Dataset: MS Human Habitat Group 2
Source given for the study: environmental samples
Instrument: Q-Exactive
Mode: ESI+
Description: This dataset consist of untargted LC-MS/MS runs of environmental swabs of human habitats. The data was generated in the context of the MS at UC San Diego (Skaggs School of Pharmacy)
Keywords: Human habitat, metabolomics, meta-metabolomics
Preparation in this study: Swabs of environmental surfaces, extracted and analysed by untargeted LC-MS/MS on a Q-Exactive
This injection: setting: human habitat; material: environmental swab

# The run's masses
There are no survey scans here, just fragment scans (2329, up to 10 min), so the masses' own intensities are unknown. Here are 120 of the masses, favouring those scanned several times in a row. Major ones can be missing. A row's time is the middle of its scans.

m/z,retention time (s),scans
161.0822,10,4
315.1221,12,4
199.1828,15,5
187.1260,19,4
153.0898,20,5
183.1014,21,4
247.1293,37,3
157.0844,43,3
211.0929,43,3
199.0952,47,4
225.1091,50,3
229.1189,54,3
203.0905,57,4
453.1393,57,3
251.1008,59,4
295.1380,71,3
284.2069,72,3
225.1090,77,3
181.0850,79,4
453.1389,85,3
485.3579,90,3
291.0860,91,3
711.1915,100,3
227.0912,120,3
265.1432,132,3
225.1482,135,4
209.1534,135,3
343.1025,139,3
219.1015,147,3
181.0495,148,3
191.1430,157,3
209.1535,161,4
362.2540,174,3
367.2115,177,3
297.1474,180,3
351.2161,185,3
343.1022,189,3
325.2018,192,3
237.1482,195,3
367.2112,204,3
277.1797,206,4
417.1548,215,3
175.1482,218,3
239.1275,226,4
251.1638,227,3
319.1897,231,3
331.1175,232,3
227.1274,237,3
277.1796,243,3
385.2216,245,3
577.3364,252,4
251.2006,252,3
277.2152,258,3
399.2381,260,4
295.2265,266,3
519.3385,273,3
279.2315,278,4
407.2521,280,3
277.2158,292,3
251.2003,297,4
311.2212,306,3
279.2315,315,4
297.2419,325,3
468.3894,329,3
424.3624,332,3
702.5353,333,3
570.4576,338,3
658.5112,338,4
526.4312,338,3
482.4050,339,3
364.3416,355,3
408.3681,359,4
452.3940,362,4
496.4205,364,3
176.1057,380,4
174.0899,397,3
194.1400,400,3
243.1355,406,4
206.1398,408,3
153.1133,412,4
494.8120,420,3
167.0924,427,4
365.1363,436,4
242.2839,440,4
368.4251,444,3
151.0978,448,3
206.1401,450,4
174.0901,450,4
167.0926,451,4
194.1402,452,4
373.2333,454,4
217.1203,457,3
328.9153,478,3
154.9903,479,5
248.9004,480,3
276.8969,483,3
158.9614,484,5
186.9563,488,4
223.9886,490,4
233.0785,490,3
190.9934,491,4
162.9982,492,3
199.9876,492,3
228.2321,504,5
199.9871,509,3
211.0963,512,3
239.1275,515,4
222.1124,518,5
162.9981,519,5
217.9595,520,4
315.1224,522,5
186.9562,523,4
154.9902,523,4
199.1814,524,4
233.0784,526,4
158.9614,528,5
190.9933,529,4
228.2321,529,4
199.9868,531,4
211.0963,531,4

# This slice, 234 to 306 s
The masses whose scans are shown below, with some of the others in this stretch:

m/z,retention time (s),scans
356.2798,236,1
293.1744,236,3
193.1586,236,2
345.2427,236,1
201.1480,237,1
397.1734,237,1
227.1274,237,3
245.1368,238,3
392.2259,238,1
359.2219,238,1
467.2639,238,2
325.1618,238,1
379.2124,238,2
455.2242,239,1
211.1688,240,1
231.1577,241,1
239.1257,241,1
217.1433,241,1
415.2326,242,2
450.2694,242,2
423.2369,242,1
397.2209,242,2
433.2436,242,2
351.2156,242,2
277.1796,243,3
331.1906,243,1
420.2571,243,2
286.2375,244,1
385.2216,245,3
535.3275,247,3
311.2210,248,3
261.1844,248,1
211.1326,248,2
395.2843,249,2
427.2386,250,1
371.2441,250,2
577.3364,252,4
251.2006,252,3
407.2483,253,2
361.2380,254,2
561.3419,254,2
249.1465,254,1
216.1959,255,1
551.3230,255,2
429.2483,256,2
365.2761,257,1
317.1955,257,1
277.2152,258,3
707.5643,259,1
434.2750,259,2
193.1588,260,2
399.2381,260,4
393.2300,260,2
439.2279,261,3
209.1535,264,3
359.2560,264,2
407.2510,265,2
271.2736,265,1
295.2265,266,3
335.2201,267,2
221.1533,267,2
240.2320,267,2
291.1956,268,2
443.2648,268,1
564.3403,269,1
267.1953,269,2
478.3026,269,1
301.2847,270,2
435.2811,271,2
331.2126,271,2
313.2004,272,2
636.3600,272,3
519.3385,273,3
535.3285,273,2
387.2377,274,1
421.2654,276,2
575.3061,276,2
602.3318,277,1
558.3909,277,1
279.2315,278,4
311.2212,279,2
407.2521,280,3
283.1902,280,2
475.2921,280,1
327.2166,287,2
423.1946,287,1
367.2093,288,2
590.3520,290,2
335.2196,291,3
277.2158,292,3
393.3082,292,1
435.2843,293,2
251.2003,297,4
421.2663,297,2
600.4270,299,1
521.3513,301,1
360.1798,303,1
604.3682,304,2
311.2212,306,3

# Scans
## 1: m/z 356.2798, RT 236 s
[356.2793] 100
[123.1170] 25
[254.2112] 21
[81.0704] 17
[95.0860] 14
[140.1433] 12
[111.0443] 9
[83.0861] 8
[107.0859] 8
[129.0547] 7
Level 4: C20H38NO4+.
Annotated peaks: 356.2793 precursor | 254.2112 C15H28NO2+ (loss of C5H10O2) | 129.0547 C6H9O3+ | 123.1170 C9H15+ | 111.0443 C6H7O2+ | 107.0859 C8H11+ | 95.0860 C7H11+ | 83.0861 C6H11+ | 81.0704 C6H9+

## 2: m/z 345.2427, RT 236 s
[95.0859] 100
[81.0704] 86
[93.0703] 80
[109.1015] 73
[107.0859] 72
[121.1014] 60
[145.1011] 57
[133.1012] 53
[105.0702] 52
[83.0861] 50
Composition C22H33O3+; not identified further.
Annotated peaks: 145.1011 C11H13+ | 133.1012 C10H13+ | 121.1014 C9H13+ | 109.1015 C8H13+ | 107.0859 C8H11+ | 105.0702 C8H9+ | 95.0859 C7H11+ | 93.0703 C7H9+ | 83.0861 C6H11+ | 81.0704 C6H9+

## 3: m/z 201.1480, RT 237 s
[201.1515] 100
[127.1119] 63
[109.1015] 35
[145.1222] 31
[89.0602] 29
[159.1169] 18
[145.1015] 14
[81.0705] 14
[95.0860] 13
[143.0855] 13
Low-mass fragments fit 145.1222 C8H17O2+, 127.1119 C8H15O+, 109.1015 C8H13+, 95.0860 C7H11+, 89.0602 C4H9O2+, 81.0705 C6H9+. Commonly read as 89.0602 (polyethylene glycol unit), though other structures fit. Candidate ion formulas, none certain: C11H21O3+, score 0.49. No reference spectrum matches.

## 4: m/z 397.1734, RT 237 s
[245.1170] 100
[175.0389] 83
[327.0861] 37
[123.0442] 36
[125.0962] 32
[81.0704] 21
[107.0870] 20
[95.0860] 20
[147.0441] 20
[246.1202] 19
Low-mass fragments fit 123.0442 C7H7O2+, 95.0860 C7H11+, 81.0704 C6H9+. Candidate ion formulas, none certain: C20H26N2NaO5+, score 0.11. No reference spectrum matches.

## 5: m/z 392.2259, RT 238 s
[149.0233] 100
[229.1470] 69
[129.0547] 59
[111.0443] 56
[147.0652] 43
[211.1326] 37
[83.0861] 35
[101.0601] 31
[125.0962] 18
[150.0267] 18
Composition C18H34NO8+; not identified further.
Annotated peaks: 229.1470 C15H19NO+• | 211.1326 C12H19O3+ (loss of C6H15NO5) | 149.0233 C8H5O3+ | 147.0652 C6H11O4+ | 129.0547 C6H9O3+ | 111.0443 C6H7O2+ | 101.0601 C5H9O2+ | 83.0861 C6H11+

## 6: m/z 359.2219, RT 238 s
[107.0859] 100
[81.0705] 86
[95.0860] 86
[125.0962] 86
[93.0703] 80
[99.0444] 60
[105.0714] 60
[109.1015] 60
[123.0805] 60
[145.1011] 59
C22H31O4+; most likely C22H30O4 as [M+H]+. No structure assigned.
Annotated peaks: 145.1011 C11H13+ | 109.1015 C8H13+ | 107.0859 C8H11+ | 99.0444 C5H7O2+ | 95.0860 C7H11+ | 93.0703 C7H9+ | 81.0705 C6H9+

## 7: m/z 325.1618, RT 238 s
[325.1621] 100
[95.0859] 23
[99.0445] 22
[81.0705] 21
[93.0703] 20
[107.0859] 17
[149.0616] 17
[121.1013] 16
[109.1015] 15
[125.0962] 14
Composition C15H26NaO6+; not identified further. This ion alone may not settle the call.
Annotated peaks: 325.1621 precursor | 121.1013 C9H13+ | 109.1015 C8H13+ | 107.0859 C8H11+ | 99.0445 C5H7O2+ | 95.0859 C7H11+ | 93.0703 C7H9+ | 81.0705 C6H9+

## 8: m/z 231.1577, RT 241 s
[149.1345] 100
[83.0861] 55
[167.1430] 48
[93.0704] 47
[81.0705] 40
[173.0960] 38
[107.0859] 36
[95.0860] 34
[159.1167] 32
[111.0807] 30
Losses from the precursor: CH2O2 + H2O to 167.1430. Low-mass fragments fit 167.1430 C11H19O+, 111.0807 C7H11O+, 95.0860 C7H11+, 83.0861 C6H11+, 81.0705 C6H9+. Formula: undetermined. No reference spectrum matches.

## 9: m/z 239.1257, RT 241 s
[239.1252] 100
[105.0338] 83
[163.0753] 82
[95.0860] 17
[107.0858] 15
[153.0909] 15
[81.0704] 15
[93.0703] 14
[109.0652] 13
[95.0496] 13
C11H20NaO4+; most likely C11H20O4 as [M+Na]+. No structure assigned. This ion alone may not settle the call.
Annotated peaks: 239.1252 precursor | 153.0909 C9H13O2+ | 109.0652 C7H9O+ | 107.0858 C8H11+ | 105.0338 C7H5O+ | 95.0860 C7H11+ (loss of C4H9NaO4) | 95.0496 C6H7O+ | 93.0703 C7H9+ | 81.0704 C6H9+ (loss of C5H11NaO4)

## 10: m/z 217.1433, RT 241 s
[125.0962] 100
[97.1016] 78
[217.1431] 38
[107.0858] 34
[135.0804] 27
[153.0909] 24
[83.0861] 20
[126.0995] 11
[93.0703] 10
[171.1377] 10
Comes out with scan 9, and together they fit one molecule, C11H20O4, as [M+Na]+ there and [M+H]+ here. [M+H]+ of C11H20O4; best candidate, uncertain: azelaic acid monoethyl ester, CCOC(=O)CCCCCCCC(=O)O.
Candidates for C11H20O4 [M+H]+, with the chance of each: azelaic acid monoethyl ester, CCOC(=O)CCCCCCCC(=O)O: 55% | Undecanedioic acid, O=C(O)CCCCCCCCCC(=O)O: 3% | not listed: 42%
Annotated peaks: 217.1431 precursor | 171.1377 C10H19O2+ (loss of CH2O2) | 153.0909 C9H13O2+ | 107.0858 C8H11+ | 97.1016 C7H13+ (loss of C4H8O4) | 93.0703 C7H9+ | 83.0861 C6H11+ (loss of C5H10O4)

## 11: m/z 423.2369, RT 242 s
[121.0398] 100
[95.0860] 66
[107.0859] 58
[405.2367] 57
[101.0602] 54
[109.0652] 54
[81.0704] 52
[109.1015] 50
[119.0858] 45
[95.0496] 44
Low-mass fragments fit 119.0858 C9H11+, 109.1015 C8H13+, 109.0652 C7H9O+, 107.0859 C8H11+, 101.0602 C5H9O2+, 95.0860 C7H11+, 95.0496 C6H7O+, 81.0704 C6H9+. Formula: undetermined. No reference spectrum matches.

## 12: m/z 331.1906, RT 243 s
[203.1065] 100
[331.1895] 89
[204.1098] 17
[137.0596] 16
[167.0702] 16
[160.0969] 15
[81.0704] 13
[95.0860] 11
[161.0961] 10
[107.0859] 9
Composition C20H27O4+; not identified further.
Annotated peaks: 331.1895 precursor | 203.1065 C13H15O2+ (loss of C7H12O2) | 167.0702 C9H11O3+ (loss of C11H16O) | 161.0961 C11H13O+ (loss of C9H14O3) | 137.0596 C8H9O2+ (loss of C12H18O2) | 107.0859 C8H11+ | 95.0860 C7H11+ | 81.0704 C6H9+

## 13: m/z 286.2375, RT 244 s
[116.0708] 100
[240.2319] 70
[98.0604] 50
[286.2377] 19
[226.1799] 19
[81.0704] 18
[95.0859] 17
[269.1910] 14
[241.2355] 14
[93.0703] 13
Composition C16H32NO3+; not identified further.
Annotated peaks: 286.2377 precursor | 240.2319 C15H30NO+ (loss of CH2O2) | 226.1799 C13H24NO2+ (loss of C3H8O) | 95.0859 C7H11+ (loss of C9H21NO3) | 93.0703 C7H9+ | 81.0704 C6H9+

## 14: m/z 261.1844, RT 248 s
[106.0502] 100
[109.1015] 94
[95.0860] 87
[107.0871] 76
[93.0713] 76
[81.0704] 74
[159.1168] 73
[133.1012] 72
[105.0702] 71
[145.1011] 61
Low-mass fragments fit 159.1168 C12H15+, 145.1011 C11H13+, 133.1012 C10H13+, 109.1015 C8H13+, 105.0702 C8H9+, 95.0860 C7H11+, 81.0704 C6H9+. Formula: undetermined. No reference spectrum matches.

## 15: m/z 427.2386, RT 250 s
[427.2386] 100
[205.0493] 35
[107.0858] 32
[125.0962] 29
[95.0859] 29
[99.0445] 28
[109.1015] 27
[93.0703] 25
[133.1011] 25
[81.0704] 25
Low-mass fragments fit 133.1011 C10H13+, 109.1015 C8H13+, 107.0858 C8H11+, 99.0445 C5H7O2+, 95.0859 C7H11+, 93.0703 C7H9+, 81.0704 C6H9+. Formula: undetermined. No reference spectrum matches.

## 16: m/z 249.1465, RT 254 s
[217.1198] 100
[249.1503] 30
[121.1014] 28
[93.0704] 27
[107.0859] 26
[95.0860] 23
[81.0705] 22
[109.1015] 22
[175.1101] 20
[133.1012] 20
Losses from the precursor: CH4O to 217.1198. Low-mass fragments fit 121.1014 C9H13+, 109.1015 C8H13+, 107.0859 C8H11+, 95.0860 C7H11+, 93.0704 C7H9+, 81.0705 C6H9+. Formula: undetermined. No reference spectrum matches.

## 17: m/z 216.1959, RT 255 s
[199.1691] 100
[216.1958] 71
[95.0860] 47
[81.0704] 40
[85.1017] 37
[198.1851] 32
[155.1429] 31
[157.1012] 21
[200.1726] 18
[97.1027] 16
Composition C12H26NO2+; not identified further.
Annotated peaks: 216.1958 precursor | 199.1691 C12H23O2+ (loss of NH3) | 198.1851 C12H24NO+ (loss of H2O) | 155.1429 C10H19O+ (loss of C2H7NO) | 95.0860 C7H11+ | 85.1017 C6H13+ (loss of C6H13NO2) | 81.0704 C6H9+

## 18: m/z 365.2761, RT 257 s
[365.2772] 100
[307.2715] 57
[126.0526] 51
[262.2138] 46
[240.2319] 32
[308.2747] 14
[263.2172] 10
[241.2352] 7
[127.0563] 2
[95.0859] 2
Likely Lauramidopropyl betaine, CCCCCCCCCCCC(=O)NCCC[N+](C)(C)CC(=O)[O-] or a close isomer (C19H38N2O3, [M+Na]+).
Annotated peaks: 365.2772 precursor | 307.2715 C17H36N2NaO+ (loss of C2H2O2) | 262.2138 C15H29NNaO+ (loss of C4H9NO2) | 240.2319 C15H30NO+ (loss of C4H8NNaO2) | 126.0526 C4H9NNaO2+

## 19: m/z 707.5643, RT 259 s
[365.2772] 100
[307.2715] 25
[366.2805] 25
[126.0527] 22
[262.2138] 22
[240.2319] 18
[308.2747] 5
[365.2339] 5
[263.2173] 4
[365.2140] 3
Comes out with scan 18, and together they fit one molecule, C19H38N2O3, as [M+Na]+ there and [2M+Na]+ here. That would make the ion C38H76N4NaO6+.
Annotated peaks: 262.2138 C15H29NNaO+ | 240.2319 C15H30NO+ | 126.0527 C4H9NNaO2+

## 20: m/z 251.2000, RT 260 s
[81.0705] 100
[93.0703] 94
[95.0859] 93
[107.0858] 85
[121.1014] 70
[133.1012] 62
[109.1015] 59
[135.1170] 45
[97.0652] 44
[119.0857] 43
Candidate ion formulas, none certain: C16H27O2+, score 0.68. If C16H27O2+: fragment formulas: 135.1170 C10H15+, 133.1012 C10H13+, 121.1014 C9H13+, 119.0857 C9H11+, 109.1015 C8H13+, 107.0858 C8H11+, 97.0652 C6H9O+, 95.0859 C7H11+, 93.0703 C7H9+, 81.0705 C6H9+. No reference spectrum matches.

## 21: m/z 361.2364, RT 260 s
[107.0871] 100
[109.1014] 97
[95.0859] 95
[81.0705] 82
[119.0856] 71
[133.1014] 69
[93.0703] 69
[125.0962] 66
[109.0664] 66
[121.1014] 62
Ion formula probably C20H34NaO4+.
Annotated peaks: 133.1014 C10H13+ | 121.1014 C9H13+ | 119.0856 C9H11+ | 109.1014 C8H13+ | 95.0859 C7H11+ | 93.0703 C7H9+ | 81.0705 C6H9+

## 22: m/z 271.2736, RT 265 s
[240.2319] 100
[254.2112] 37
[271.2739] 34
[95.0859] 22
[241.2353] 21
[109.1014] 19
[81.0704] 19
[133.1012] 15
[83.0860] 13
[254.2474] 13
C16H35N2O+; most likely C16H34N2O as [M+H]+. No structure assigned.
Candidates for C16H34N2O [M+H]+, with the chance of each: N-[3-(methylamino)propyl]dodecanamide, CCCCCCCCCCCC(=O)NCCCNC: 25% | not listed: 75%
Annotated peaks: 271.2739 precursor | 254.2474 C16H32NO+ (loss of NH3) | 240.2319 C15H30NO+ (loss of CH5N) | 133.1012 C10H13+ | 109.1014 C8H13+ | 95.0859 C7H11+ | 83.0860 C6H11+ (loss of C10H24N2O) | 81.0704 C6H9+

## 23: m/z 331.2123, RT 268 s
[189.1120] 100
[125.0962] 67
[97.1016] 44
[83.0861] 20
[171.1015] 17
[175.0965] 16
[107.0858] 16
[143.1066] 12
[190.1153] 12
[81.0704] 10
C17H31O6+; most likely C17H30O6 as [M+H]+. No structure assigned.
Candidates for C17H30O6 [M+H]+, with the chance of each: O=C(O)CCCCCCCOC(=O)CCCCCCCC(=O)O (in silico): 10% | not listed: 90%
Annotated peaks: 189.1120 C9H17O4+ (loss of C8H14O2) | 175.0965 C8H15O4+ (loss of C9H16O2) | 171.1015 C9H15O3+ (loss of C8H16O3) | 143.1066 C8H15O2+ (loss of C9H16O4) | 107.0858 C8H11+ | 97.1016 C7H13+ | 83.0861 C6H11+ | 81.0704 C6H9+

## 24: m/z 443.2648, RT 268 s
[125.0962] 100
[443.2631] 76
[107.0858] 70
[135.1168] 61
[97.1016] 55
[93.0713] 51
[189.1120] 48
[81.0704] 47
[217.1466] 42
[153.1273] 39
Composition C23H39O8+; not identified further. May be an in-source fragment.
Annotated peaks: 443.2631 precursor | 189.1120 C9H17O4+ | 153.1273 C10H17O+ | 135.1168 C10H15+ | 107.0858 C8H11+ | 97.1016 C7H13+ | 81.0704 C6H9+

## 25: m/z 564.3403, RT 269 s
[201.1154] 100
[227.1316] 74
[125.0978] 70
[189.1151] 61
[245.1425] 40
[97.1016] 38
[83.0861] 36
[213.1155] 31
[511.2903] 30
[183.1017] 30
Composition C27H50NO11+; not identified further.
Annotated peaks: 511.2903 C27H43O9+ (loss of 2 H2O + NH3) | 227.1316 C15H17NO+• | 213.1155 C14H15NO+• | 201.1154 C13H15NO+• | 189.1151 C12H15NO+• | 183.1017 C10H15O3+ | 97.1016 C7H13+ | 83.0861 C6H11+

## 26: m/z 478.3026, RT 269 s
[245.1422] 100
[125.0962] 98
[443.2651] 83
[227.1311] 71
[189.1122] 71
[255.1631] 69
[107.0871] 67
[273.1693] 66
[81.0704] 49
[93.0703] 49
Composition C23H44NO9+; not identified further.
Annotated peaks: 443.2651 C23H39O8+ (loss of H2O + NH3) | 273.1693 C14H25O5+ | 245.1422 C15H19NO2+• | 227.1311 C15H17NO+• | 189.1122 C9H17O4+ | 93.0703 C7H9+ | 81.0704 C6H9+

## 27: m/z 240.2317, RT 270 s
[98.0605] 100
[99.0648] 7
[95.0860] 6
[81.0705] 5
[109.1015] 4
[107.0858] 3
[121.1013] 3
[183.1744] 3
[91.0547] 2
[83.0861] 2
Candidate ion formulas, none certain: C15H30NO+, score 0.83. If C15H30NO+: assigned ions: 109.1015 C8H13+, 98.0605 C5H8NO+, 95.0860 C7H11+, 81.0705 C6H9+. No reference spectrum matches.

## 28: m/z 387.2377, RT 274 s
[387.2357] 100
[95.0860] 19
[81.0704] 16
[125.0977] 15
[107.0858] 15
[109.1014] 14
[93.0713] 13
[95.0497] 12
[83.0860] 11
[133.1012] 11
Low-mass fragments fit 133.1012 C10H13+, 109.1014 C8H13+, 107.0858 C8H11+, 95.0860 C7H11+, 95.0497 C6H7O+, 83.0860 C6H11+, 81.0704 C6H9+. Formula: undetermined. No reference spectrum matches.

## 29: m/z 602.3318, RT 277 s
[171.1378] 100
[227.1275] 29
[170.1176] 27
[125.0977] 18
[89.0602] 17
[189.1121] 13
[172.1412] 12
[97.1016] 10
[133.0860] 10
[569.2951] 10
Candidate ion formulas, none certain: C33H48NO9+, score 0.59. If C33H48NO9+: fragments: 227.1275 C12H19O4+, 189.1121 C9H17O4+, 171.1378 C10H19O2+, 170.1176 C9H16NO2+, 97.1016 C7H13+. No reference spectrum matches.

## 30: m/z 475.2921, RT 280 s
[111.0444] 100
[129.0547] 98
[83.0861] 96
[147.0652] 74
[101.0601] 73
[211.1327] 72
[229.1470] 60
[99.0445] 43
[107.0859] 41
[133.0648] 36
Low-mass fragments fit 129.0547 C6H9O3+, 111.0444 C6H7O2+, 107.0859 C8H11+, 101.0601 C5H9O2+, 99.0445 C5H7O2+, 83.0861 C6H11+. Candidate ion formulas, none certain: C25H39N4O5+, score 0.20. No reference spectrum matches.

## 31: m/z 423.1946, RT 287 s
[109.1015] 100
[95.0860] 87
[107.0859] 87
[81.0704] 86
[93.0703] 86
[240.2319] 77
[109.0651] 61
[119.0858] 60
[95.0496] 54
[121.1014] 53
Candidate ion formulas, none certain: C29H27O3+, score 0.51; C21H31N2O5S+, score 0.48. If C29H27O3+: fragment formulas: 121.1014 C9H13+, 119.0858 C9H11+, 109.1015 C8H13+, 109.0651 C7H9O+, 107.0859 C8H11+, 95.0860 C7H11+, 95.0496 C6H7O+, 93.0703 C7H9+, 81.0704 C6H9+. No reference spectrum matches.

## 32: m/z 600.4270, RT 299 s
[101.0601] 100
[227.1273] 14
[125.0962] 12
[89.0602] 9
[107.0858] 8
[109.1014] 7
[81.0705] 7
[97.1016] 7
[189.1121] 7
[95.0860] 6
Low-mass fragments fit 109.1014 C8H13+, 107.0858 C8H11+, 101.0601 C5H9O2+, 97.1016 C7H13+, 95.0860 C7H11+, 89.0602 C4H9O2+, 81.0705 C6H9+. Candidate ion formulas, none certain: C36H58NO6+, score 0.49. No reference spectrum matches.

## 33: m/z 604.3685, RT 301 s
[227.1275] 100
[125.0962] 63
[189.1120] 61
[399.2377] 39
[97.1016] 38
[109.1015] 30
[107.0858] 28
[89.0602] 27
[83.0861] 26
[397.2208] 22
C30H54NO11+; most likely C30H50O11 as [M+NH4]+. No structure assigned.
Annotated peaks: 399.2377 C21H35O7+ | 397.2208 C21H33O7+ | 227.1275 C12H19O4+ | 189.1120 C9H17O4+ | 109.1015 C8H13+ | 107.0858 C8H11+ | 97.1016 C7H13+ | 89.0602 C4H9O2+ | 83.0861 C6H11+

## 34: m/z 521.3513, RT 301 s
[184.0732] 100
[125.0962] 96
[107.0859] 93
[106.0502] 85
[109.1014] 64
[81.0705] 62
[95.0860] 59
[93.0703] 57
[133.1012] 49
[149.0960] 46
Low-mass fragments fit 149.0960 C10H13O+, 133.1012 C10H13+, 109.1014 C8H13+, 107.0859 C8H11+, 106.0502 C3H8NO3+, 95.0860 C7H11+, 93.0703 C7H9+, 81.0705 C6H9+. Formula: undetermined. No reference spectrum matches.

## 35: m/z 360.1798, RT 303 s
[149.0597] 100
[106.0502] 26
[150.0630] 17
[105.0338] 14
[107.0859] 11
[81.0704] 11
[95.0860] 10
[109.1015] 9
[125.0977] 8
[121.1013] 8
Ion formula probably C20H26NO5+. A better scan would help confirm this.
Annotated peaks: 149.0597 C9H9O2+ | 121.1013 C9H13+ | 109.1015 C8H13+ | 107.0859 C8H11+ | 105.0338 C7H5O+ | 95.0860 C7H11+ | 81.0704 C6H9+

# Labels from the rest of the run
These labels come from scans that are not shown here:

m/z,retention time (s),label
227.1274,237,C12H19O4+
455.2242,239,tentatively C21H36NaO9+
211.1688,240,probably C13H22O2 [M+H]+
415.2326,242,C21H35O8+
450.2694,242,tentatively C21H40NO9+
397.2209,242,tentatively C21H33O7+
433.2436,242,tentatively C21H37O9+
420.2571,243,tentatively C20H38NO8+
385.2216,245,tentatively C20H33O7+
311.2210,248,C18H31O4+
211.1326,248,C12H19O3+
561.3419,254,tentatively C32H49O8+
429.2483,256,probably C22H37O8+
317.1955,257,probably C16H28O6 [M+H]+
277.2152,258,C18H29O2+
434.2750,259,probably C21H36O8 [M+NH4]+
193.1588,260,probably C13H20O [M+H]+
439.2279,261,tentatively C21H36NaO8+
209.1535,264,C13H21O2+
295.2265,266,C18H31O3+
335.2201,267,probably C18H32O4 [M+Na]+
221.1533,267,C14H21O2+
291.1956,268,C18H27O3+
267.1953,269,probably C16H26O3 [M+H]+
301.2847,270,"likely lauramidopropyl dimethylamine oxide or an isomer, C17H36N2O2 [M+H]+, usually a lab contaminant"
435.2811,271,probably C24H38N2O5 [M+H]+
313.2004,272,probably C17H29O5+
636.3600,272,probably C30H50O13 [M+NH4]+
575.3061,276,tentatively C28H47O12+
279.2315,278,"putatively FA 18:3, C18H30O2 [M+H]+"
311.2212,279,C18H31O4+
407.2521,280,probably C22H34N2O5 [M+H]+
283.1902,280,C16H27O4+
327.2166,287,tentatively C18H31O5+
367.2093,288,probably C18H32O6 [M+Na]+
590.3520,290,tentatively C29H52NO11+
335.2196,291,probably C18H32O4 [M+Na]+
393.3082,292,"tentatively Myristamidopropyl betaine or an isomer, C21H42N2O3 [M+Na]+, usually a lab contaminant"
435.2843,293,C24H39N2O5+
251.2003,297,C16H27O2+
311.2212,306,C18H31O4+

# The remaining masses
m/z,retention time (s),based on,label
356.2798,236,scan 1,C20H38NO4+
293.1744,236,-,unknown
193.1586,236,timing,probably [M+H-H2O]+ of the molecule that gives 211.1688 (C13H22O2)
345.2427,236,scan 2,C22H33O3+
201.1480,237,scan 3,unknown
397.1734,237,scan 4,unknown
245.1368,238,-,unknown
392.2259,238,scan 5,C18H34NO8+
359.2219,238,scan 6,probably C22H30O4 [M+H]+
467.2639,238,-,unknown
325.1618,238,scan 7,probably C15H26NaO6+
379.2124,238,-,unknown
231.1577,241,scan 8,unknown
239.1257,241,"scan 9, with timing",probably [M+Na]+ of the molecule that gives 217.1433 (tentatively azelaic acid monoethyl ester)
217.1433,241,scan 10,"tentatively azelaic acid monoethyl ester, C11H20O4 [M+H]+"
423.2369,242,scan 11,unknown
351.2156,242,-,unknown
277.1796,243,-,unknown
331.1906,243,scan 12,C20H27O4+
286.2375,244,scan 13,C16H32NO3+
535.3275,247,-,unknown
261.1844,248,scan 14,unknown
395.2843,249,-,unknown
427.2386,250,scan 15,unknown
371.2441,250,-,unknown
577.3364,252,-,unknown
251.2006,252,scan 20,unknown
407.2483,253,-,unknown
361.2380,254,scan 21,tentatively C20H34NaO4+
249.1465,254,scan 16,unknown
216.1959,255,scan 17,C12H26NO2+
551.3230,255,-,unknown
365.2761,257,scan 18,"likely Lauramidopropyl betaine or an isomer, C19H38N2O3 [M+Na]+, usually a lab contaminant"
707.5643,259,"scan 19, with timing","probably [2M+Na]+ of the molecule that gives 365.2761 (likely Lauramidopropyl betaine or an isomer), usually a lab contaminant"
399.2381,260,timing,probably [M+H-H2O]+ of the molecule that gives 434.2750 (C21H36O8)
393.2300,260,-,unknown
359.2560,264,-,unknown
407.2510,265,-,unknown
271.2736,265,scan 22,probably C16H34N2O [M+H]+
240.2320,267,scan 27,unknown
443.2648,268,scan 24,C23H39O8+
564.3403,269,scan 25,C27H50NO11+
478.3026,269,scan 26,C23H44NO9+
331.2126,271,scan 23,probably C17H30O6 [M+H]+
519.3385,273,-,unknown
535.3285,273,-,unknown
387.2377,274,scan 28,unknown
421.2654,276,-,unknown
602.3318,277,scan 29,unknown
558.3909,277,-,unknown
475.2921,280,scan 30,unknown
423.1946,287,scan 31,unknown
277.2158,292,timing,probably [M+H-2H2O]+ of the molecule that gives 335.2196 (C18H32O4)
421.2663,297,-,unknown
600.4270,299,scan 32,unknown
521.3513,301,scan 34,unknown
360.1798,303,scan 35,tentatively C20H26NO5+
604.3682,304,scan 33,probably C30H50O11 [M+NH4]+

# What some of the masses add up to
- At 240 s, 2 masses probably come from one molecule, C13H22O2: 211.1688 [M+H]+ and 193.1586 [M+H-H2O]+.
- At 241 s, 2 masses probably come from one molecule, tentatively azelaic acid monoethyl ester (C11H20O4): 217.1433 [M+H]+ and 239.1257 [M+Na]+.
- At 257 s, 2 masses probably come from one molecule, likely Lauramidopropyl betaine or an isomer (C19H38N2O3), usually a lab contaminant: 365.2761 [M+Na]+ and 707.5643 [2M+Na]+.
- At 259 s, 2 masses probably come from one molecule, C21H36O8: 434.2750 [M+NH4]+ and 399.2381 [M+H-H2O]+.
- At 291 s, 2 masses probably come from one molecule, C18H32O4: 335.2196 [M+Na]+ and 277.2158 [M+H-2H2O]+.